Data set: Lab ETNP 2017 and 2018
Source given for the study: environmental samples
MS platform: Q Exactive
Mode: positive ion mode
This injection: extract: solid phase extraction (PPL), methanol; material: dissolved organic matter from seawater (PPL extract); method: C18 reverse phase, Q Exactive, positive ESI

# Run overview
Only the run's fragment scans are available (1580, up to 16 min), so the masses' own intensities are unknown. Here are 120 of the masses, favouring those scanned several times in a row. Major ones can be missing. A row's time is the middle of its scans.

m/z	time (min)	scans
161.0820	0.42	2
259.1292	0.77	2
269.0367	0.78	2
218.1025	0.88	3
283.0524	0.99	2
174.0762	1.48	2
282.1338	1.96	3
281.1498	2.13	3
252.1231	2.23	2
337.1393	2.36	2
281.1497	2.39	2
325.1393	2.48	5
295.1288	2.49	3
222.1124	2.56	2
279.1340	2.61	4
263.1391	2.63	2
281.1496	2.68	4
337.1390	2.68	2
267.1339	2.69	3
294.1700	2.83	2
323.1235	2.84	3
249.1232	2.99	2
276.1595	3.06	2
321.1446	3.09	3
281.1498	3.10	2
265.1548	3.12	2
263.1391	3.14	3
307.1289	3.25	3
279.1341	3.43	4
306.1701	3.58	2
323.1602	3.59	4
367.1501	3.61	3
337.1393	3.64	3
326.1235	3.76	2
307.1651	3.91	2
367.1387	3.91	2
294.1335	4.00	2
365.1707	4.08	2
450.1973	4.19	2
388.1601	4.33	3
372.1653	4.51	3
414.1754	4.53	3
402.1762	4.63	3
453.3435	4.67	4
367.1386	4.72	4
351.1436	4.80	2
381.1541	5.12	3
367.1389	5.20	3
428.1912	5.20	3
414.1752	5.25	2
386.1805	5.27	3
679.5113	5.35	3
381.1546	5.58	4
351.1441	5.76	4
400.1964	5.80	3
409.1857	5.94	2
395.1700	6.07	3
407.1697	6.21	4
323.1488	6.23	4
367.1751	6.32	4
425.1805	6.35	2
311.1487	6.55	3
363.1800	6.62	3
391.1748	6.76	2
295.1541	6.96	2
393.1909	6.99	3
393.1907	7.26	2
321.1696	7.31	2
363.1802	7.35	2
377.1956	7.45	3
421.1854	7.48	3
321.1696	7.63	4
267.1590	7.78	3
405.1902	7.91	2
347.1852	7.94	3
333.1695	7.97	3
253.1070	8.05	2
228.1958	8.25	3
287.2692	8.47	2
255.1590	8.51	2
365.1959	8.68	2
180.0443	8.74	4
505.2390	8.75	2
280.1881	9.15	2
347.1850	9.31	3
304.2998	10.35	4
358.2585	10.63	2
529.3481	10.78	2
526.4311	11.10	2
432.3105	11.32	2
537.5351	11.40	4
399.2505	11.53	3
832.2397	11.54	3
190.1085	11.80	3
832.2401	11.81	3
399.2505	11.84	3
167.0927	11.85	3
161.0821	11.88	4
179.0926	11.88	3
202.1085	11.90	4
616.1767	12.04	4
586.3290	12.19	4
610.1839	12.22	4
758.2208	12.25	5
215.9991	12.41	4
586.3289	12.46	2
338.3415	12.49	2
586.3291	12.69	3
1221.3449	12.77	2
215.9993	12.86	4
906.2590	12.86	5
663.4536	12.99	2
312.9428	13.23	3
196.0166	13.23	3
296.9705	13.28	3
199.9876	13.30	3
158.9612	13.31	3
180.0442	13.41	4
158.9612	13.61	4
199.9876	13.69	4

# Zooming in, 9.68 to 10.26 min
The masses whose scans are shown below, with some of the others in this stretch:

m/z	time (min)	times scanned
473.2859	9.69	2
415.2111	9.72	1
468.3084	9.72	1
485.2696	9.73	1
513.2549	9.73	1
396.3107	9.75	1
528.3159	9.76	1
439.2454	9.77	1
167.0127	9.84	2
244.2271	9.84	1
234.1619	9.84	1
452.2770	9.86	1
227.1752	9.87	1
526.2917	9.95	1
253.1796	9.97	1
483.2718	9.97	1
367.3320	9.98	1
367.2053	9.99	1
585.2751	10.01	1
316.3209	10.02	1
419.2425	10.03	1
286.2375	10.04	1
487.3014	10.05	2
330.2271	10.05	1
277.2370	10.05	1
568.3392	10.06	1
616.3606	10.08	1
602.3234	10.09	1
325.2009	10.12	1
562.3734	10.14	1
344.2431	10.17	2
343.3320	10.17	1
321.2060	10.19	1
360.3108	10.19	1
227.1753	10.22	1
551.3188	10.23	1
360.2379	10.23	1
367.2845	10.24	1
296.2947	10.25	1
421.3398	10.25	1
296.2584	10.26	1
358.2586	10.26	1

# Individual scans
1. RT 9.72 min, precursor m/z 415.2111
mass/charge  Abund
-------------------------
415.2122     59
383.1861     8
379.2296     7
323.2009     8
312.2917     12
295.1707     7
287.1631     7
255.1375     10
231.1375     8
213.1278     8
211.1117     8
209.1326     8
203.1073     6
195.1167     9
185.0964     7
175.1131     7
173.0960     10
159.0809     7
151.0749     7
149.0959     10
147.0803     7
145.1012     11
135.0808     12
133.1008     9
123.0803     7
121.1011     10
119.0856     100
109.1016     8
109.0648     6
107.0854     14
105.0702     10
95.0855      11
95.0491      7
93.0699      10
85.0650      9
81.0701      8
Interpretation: Composition C24H31O6+; not identified further.
Peaks:
81.0701 C6H9+
85.0650 C5H9O+
93.0699 C7H9+
95.0491 C6H7O+
95.0855 C7H11+
105.0702 C8H9+
107.0854 C8H11+
109.0648 C7H9O+
109.1016 C8H13+
119.0856 C9H11+
121.1011 C9H13+
123.0803 C8H11O+
133.1008 C10H13+
135.0808 C9H11O+
145.1012 C11H13+
147.0803 C10H11O+
149.0959 C10H13O+
151.0749 C9H11O2+
159.0809 C11H11O+
173.0960 C12H13O+
185.0964 C13H13O+
195.1167 C15H15+
203.1073 C13H15O2+
209.1326 C16H17+
211.1117 C15H15O+
213.1278 C15H17O+
231.1375 C15H19O2+
255.1375 C17H19O2+
323.2009 C22H27O2+ (C2H4O4 lost)
383.1861 C23H27O5+ (CH4O lost)
415.2122 C24H31O6+ precursor

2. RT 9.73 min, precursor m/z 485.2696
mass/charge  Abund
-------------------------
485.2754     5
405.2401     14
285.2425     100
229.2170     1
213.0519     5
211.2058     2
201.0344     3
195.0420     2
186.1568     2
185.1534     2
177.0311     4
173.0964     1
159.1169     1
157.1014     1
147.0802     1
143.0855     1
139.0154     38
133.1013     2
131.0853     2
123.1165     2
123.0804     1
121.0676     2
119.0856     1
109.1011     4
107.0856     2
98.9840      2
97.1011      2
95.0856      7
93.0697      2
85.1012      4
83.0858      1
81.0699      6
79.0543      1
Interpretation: Small ions: 95.0856 C7H11+, 81.0699 C6H9+. No formula scored well. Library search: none.

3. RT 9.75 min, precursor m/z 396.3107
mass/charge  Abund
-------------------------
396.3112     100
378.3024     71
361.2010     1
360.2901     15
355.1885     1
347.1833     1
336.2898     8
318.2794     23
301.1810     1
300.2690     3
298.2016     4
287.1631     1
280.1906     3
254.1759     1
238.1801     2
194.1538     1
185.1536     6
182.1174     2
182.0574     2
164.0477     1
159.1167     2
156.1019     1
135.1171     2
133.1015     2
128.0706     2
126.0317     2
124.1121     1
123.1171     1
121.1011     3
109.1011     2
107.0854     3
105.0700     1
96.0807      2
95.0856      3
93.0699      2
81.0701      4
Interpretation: Composition C23H42NO4+; not identified further.

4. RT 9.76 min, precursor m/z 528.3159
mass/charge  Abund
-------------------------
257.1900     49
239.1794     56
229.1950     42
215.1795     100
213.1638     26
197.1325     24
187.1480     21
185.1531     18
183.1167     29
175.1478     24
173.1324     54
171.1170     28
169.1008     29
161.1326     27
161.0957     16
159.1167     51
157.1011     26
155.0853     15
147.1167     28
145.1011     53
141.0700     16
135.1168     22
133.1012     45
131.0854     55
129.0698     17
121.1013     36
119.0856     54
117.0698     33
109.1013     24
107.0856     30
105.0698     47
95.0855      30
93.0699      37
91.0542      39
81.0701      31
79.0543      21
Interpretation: Best ion formula, uncertain: C27H46NO9+.
Peaks:
79.0543 C6H7+
81.0701 C6H9+
91.0542 C7H7+
93.0699 C7H9+
95.0855 C7H11+
105.0698 C8H9+
107.0856 C8H11+
109.1013 C8H13+
117.0698 C9H9+
119.0856 C9H11+
121.1013 C9H13+
129.0698 C10H9+
131.0854 C10H11+
133.1012 C10H13+
135.1168 C10H15+
141.0700 C11H9+
145.1011 C11H13+
147.1167 C11H15+
155.0853 C12H11+
157.1011 C12H13+
159.1167 C12H15+
161.0957 C11H13O+
161.1326 C12H17+
169.1008 C13H13+
171.1170 C13H15+
173.1324 C13H17+
175.1478 C13H19+
183.1167 C14H15+
185.1531 C11H21O2+
187.1480 C14H19+
197.1325 C15H17+
213.1638 C16H21+
215.1795 C16H23+
229.1950 C17H25+
239.1794 C18H23+
257.1900 C18H25O+

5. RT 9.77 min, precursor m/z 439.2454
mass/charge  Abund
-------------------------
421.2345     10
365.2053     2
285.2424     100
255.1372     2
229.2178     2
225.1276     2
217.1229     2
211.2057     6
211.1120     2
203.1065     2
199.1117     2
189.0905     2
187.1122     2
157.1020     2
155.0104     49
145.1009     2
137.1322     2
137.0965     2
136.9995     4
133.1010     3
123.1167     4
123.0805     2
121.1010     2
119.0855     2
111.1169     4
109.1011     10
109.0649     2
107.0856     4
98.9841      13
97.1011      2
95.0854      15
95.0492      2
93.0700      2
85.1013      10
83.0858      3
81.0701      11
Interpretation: Composition C20H40O8P+; not identified further. Class: Glycerophospholipids.
Peaks:
81.0701 C6H9+
85.1013 C6H13+
95.0854 C7H11+
98.9841 H4O4P+
109.1011 C8H13+
111.1169 C8H15+
123.1167 C9H15+
136.9995 C3H6O4P+
155.0104 C3H8O5P+
211.2057 C14H27O+
285.2424 C17H33O3+
421.2345 C20H38O7P+ (H2O lost)

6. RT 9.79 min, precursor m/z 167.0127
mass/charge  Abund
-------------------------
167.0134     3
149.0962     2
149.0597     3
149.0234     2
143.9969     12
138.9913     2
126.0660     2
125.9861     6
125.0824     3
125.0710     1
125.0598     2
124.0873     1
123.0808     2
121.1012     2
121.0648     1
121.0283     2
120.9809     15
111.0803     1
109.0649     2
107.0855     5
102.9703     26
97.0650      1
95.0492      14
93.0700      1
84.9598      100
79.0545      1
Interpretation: Likely inorganic or metal-containing ion.

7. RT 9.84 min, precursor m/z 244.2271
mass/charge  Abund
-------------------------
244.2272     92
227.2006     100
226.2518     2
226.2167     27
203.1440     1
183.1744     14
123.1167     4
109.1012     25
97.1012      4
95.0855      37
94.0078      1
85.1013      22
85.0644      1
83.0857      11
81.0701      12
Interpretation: Tentatively N-lauroylethanolamine, CCCCCCCCCCCC(=O)NCCO or a related isomer (C14H29NO2, [M+H]+). Class: Organonitrogen compounds.
Peaks:
81.0701 C6H9+
83.0857 C6H11+
85.1013 C6H13+
95.0855 C7H11+
109.1012 C8H13+
183.1744 C12H23O+ (C2H7NO lost)
226.2167 C14H28NO+ (H2O lost)
227.2006 C14H27O2+ (NH3 lost)
244.2272 C14H30NO2+ precursor

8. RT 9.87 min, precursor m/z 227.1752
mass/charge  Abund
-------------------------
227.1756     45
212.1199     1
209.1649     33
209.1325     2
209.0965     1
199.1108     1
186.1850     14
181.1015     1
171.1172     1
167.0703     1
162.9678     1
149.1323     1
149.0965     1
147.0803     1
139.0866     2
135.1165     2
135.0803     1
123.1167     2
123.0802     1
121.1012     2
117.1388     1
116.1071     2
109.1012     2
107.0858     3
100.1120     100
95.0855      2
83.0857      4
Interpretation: Composition C12H23N2O2+; not identified further.
Peaks:
83.0857 C6H11+
100.1120 C6H14N+
209.1649 C12H21N2O+ (H2O lost)
227.1756 C12H23N2O2+ precursor

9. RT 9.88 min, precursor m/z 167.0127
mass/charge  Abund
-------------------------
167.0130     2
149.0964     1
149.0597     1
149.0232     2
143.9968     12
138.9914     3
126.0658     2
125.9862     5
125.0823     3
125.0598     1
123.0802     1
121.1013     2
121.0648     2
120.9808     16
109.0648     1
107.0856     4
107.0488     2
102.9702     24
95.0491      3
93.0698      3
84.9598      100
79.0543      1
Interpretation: Likely inorganic or metal-containing ion.

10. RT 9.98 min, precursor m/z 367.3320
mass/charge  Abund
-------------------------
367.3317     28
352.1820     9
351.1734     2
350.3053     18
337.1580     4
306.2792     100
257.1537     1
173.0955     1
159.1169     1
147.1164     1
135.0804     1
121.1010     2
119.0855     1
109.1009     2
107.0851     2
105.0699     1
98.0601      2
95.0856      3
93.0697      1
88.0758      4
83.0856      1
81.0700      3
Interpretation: Likely formula C22H42N2O2 ([M+H]+, ion C22H43N2O2+). Class: Carboximidic acids and derivatives.
Peaks:
306.2792 C20H36NO+ (C2H7NO lost)
350.3053 C22H40NO2+ (NH3 lost)
367.3317 C22H43N2O2+ precursor
Candidates for C22H42N2O2 [M+H]+, with the chance of each:
N-[2-(2-hydroxyethylamino)ethyl]octadeca-9,12-dienamide, CCCCCC=CCC=CCCCCCCCC(=O)NCCNCCO: 0.50
something else: 0.50

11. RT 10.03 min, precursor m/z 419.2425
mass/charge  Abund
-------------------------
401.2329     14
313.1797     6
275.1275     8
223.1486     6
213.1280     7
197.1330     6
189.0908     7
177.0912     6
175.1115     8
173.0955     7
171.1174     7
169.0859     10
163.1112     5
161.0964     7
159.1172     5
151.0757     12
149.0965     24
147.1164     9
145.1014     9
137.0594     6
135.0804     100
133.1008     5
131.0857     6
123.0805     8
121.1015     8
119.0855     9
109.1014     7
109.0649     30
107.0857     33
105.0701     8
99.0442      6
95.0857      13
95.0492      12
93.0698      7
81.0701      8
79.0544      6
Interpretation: Composition C24H35O6+; not identified further.
Peaks:
79.0544 C6H7+
81.0701 C6H9+
93.0698 C7H9+
95.0492 C6H7O+
95.0857 C7H11+
99.0442 C5H7O2+
105.0701 C8H9+
107.0857 C8H11+
109.0649 C7H9O+
109.1014 C8H13+
119.0855 C9H11+
121.1015 C9H13+
123.0805 C8H11O+
131.0857 C10H11+
133.1008 C10H13+
135.0804 C9H11O+
137.0594 C8H9O2+
145.1014 C11H13+
147.1164 C11H15+
149.0965 C10H13O+
151.0757 C9H11O2+
159.1172 C12H15+
161.0964 C11H13O+
163.1112 C11H15O+
169.0859 C9H13O3+
171.1174 C13H15+
173.0955 C12H13O+
175.1115 C12H15O+
177.0912 C11H13O2+
189.0908 C12H13O2+
197.1330 C15H17+
213.1280 C15H17O+
223.1486 C17H19+
275.1275 C16H19O4+
313.1797 C20H25O3+
401.2329 C24H33O5+ (H2O lost)

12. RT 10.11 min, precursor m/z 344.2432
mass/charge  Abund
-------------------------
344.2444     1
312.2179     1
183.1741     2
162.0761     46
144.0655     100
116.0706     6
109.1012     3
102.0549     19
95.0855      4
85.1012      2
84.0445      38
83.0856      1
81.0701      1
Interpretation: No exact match. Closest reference: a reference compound, CCCCCCCCCCCCC(=O)NC(CCCC(=O)O)C(=O)O ([M+H]+ 358.2588), shifted by -14.0157 (-CH2). Ion C18H34NO5+, neutral C18H33NO5. Suggests one CH2 fewer (demethylated form or lower homolog).
Peaks:
81.0701 C6H9+
84.0445 C4H6NO+
85.1012 C6H13+
95.0855 C7H11+
102.0549 C4H8NO2+
109.1012 C8H13+
116.0706 C5H10NO2+
144.0655 C6H10NO3+
162.0761 C6H12NO4+
183.1741 C12H23O+
344.2444 C18H34NO5+ precursor

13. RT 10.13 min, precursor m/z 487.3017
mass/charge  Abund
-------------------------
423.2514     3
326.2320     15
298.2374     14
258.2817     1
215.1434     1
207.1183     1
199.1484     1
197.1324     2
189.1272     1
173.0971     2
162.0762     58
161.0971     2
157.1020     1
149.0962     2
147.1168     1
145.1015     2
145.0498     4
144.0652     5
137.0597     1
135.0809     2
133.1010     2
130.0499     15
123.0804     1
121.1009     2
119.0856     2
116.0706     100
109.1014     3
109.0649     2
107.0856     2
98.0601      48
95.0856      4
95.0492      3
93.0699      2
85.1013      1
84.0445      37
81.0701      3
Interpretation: Tentatively CCCCCCCCCCCC(=O)NC(CCC(=O)NC(CCCCC(=O)O)C(=O)O)C(=O)O or a related isomer (C24H42N2O8, [M+H]+). Class: Carboxylic acids and derivatives. This scan alone may not settle the call.
Peaks:
84.0445 C4H6NO+
95.0856 C7H11+
98.0601 C5H8NO+
116.0706 C5H10NO2+
130.0499 C5H8NO3+
144.0652 C6H10NO3+
145.0498 C6H9O4+
162.0762 C6H12NO4+
298.2374 C17H32NO3+
326.2320 C18H32NO4+

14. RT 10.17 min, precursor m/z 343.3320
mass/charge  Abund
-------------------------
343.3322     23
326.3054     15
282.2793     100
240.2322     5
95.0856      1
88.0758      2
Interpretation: Likely formula C20H42N2O2 ([M+H]+, ion C20H43N2O2+).
Peaks:
240.2322 C15H30NO+
282.2793 C18H36NO+ (C2H7NO lost)
326.3054 C20H40NO2+ (NH3 lost)
343.3322 C20H43N2O2+ precursor
Candidates for C20H42N2O2 [M+H]+, with the chance of each:
N-[2-(2-hydroxyethylamino)ethyl]hexadecanamide, CCCCCCCCCCCCCCCC(=O)NCCNCCO: 0.16
CCCCCCCCCCCCCCCC(=O)N(CCN)CCO (in silico): 0.06
something else: 0.78

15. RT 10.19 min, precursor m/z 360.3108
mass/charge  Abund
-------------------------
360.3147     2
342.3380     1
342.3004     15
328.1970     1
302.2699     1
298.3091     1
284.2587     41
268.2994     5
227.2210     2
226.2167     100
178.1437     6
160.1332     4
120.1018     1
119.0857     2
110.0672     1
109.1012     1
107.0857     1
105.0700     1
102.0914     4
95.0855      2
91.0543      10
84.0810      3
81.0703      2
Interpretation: Composition C20H42NO4+; not identified further. Class: Fatty Acyls.
Peaks:
91.0543 C7H7+
160.1332 C8H18NO2+
178.1437 C8H20NO3+
226.2167 C14H28NO+
268.2994 C18H38N+ (C2H4O4 lost)
284.2587 C17H34NO2+ (C3H8O2 lost)
342.3004 C20H40NO3+ (H2O lost)
360.3147 C20H42NO4+ precursor

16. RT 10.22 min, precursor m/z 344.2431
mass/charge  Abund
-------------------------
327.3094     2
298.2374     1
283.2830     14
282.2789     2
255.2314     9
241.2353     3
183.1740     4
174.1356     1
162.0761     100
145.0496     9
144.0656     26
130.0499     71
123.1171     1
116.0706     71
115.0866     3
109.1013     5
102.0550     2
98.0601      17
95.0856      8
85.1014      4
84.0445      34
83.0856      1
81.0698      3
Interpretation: Likely formula C18H33NO5 ([M+H]+, ion C18H34NO5+). Class: Carboxylic acids and derivatives.
Peaks:
84.0445 C4H6NO+
85.1014 C6H13+
95.0856 C7H11+
98.0601 C5H8NO+
109.1013 C8H13+
116.0706 C5H10NO2+
130.0499 C5H8NO3+
144.0656 C6H10NO3+
145.0496 C6H9O4+
162.0761 C6H12NO4+
183.1740 C12H23O+
255.2314 C16H31O2+ (C2H3NO3 lost)

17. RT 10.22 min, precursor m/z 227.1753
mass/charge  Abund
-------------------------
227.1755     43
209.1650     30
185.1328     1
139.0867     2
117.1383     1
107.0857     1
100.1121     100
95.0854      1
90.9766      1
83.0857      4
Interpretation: Composition C12H23N2O2+; not identified further.
Peaks:
83.0857 C6H11+
100.1121 C6H14N+
209.1650 C12H21N2O+ (H2O lost)
227.1755 C12H23N2O2+ precursor

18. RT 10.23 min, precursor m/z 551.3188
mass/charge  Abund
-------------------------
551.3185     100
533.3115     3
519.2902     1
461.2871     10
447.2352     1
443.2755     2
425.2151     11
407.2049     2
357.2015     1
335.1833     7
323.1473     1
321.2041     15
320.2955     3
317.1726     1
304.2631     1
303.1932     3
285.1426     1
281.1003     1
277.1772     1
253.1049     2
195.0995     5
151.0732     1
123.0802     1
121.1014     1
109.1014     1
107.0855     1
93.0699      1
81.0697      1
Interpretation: Likely formula C28H48O9 ([M+Na]+, ion C28H48NaO9+).
Peaks:
93.0699 C7H9+
107.0855 C8H11+
109.1014 C8H13+
121.1014 C9H13+
123.0802 C8H11O+
151.0732 C7H12NaO2+
195.0995 C9H16NaO3+
253.1049 C11H18NaO5+
277.1772 C15H26NaO3+
281.1003 C12H18NaO6+
303.1932 C17H28NaO3+
317.1726 C17H26NaO4+
321.2041 C17H30NaO4+
323.1473 C15H24NaO6+
335.1833 C17H28NaO5+
407.2049 C20H32NaO7+
425.2151 C20H34NaO8+
447.2352 C23H36NaO7+
461.2871 C25H42NaO6+ (C3H6O3 lost)
551.3185 C28H48NaO9+ precursor

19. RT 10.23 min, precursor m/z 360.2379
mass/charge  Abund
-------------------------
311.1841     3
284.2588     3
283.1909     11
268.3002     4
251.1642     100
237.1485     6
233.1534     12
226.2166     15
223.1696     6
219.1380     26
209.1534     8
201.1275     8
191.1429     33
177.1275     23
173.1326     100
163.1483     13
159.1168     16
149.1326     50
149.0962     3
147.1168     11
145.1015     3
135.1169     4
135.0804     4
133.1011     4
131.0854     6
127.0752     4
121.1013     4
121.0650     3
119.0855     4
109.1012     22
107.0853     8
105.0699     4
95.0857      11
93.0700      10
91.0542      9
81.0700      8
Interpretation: Likely formula C18H30O6 ([M+NH4]+, ion C18H34NO6+).
Peaks:
81.0700 C6H9+
91.0542 C7H7+
93.0700 C7H9+
95.0857 C7H11+
107.0853 C8H11+
109.1012 C8H13+
119.0855 C9H11+
121.1013 C9H13+
131.0854 C10H11+
147.1168 C11H15+
149.1326 C11H17+
159.1168 C12H15+
163.1483 C12H19+
173.1326 C13H17+
177.1275 C12H17O+
191.1429 C13H19O+
209.1534 C13H21O2+
223.1696 C14H23O2+
226.2166 C14H28NO+
233.1534 C15H21O2+
251.1642 C15H23O3+
283.1909 C16H27O4+ (C2H7NO2 lost)

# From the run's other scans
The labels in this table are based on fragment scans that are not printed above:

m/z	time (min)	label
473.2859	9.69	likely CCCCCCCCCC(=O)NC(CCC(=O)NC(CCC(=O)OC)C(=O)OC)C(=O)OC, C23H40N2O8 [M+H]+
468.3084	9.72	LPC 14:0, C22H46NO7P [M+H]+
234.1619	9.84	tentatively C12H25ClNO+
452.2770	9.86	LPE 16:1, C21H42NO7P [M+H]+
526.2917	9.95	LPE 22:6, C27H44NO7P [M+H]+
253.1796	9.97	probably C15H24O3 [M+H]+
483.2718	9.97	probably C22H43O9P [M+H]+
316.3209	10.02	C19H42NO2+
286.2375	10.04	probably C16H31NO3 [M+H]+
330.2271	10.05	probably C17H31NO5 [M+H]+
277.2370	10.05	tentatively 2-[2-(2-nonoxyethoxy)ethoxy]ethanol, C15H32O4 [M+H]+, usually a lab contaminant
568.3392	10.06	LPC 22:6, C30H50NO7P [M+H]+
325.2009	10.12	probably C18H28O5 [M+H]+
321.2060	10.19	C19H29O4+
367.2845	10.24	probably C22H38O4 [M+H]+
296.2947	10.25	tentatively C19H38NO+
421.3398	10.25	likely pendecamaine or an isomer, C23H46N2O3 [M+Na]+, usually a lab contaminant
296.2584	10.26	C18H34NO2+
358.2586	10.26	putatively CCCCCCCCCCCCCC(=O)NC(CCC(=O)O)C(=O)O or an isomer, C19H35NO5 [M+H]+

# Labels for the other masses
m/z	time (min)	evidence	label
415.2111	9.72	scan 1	C24H31O6+
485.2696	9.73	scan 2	unlabelled
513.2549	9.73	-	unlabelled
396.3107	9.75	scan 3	probably C23H42NO4+
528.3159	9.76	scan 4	tentatively C27H46NO9+
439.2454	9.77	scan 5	C20H40O8P+
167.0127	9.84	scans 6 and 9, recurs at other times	probably an inorganic or metal-containing ion (perhaps background, or a peak's tail)
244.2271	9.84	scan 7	tentatively N-lauroylethanolamine or an isomer, C14H29NO2 [M+H]+
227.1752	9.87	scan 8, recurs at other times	C12H23N2O2+ (perhaps background, or a peak's tail)
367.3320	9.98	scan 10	probably C22H42N2O2 [M+H]+
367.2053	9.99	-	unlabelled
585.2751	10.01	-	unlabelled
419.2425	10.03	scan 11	C24H35O6+
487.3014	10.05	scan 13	tentatively CCCCCCCCCCCC(=O)NC(CCC(=O)NC(CCCCC(=O)O)C(=O)O)C(=O)O or an isomer, C24H42N2O8 [M+H]+
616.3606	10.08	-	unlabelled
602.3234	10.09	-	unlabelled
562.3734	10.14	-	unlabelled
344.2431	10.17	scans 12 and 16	probably C18H33NO5 [M+H]+
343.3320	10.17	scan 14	probably C20H42N2O2 [M+H]+
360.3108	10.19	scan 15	C20H42NO4+
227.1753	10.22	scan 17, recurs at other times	C12H23N2O2+ (perhaps background, or a peak's tail)
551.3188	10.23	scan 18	probably C28H48O9 [M+Na]+
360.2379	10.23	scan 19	probably C18H30O6 [M+NH4]+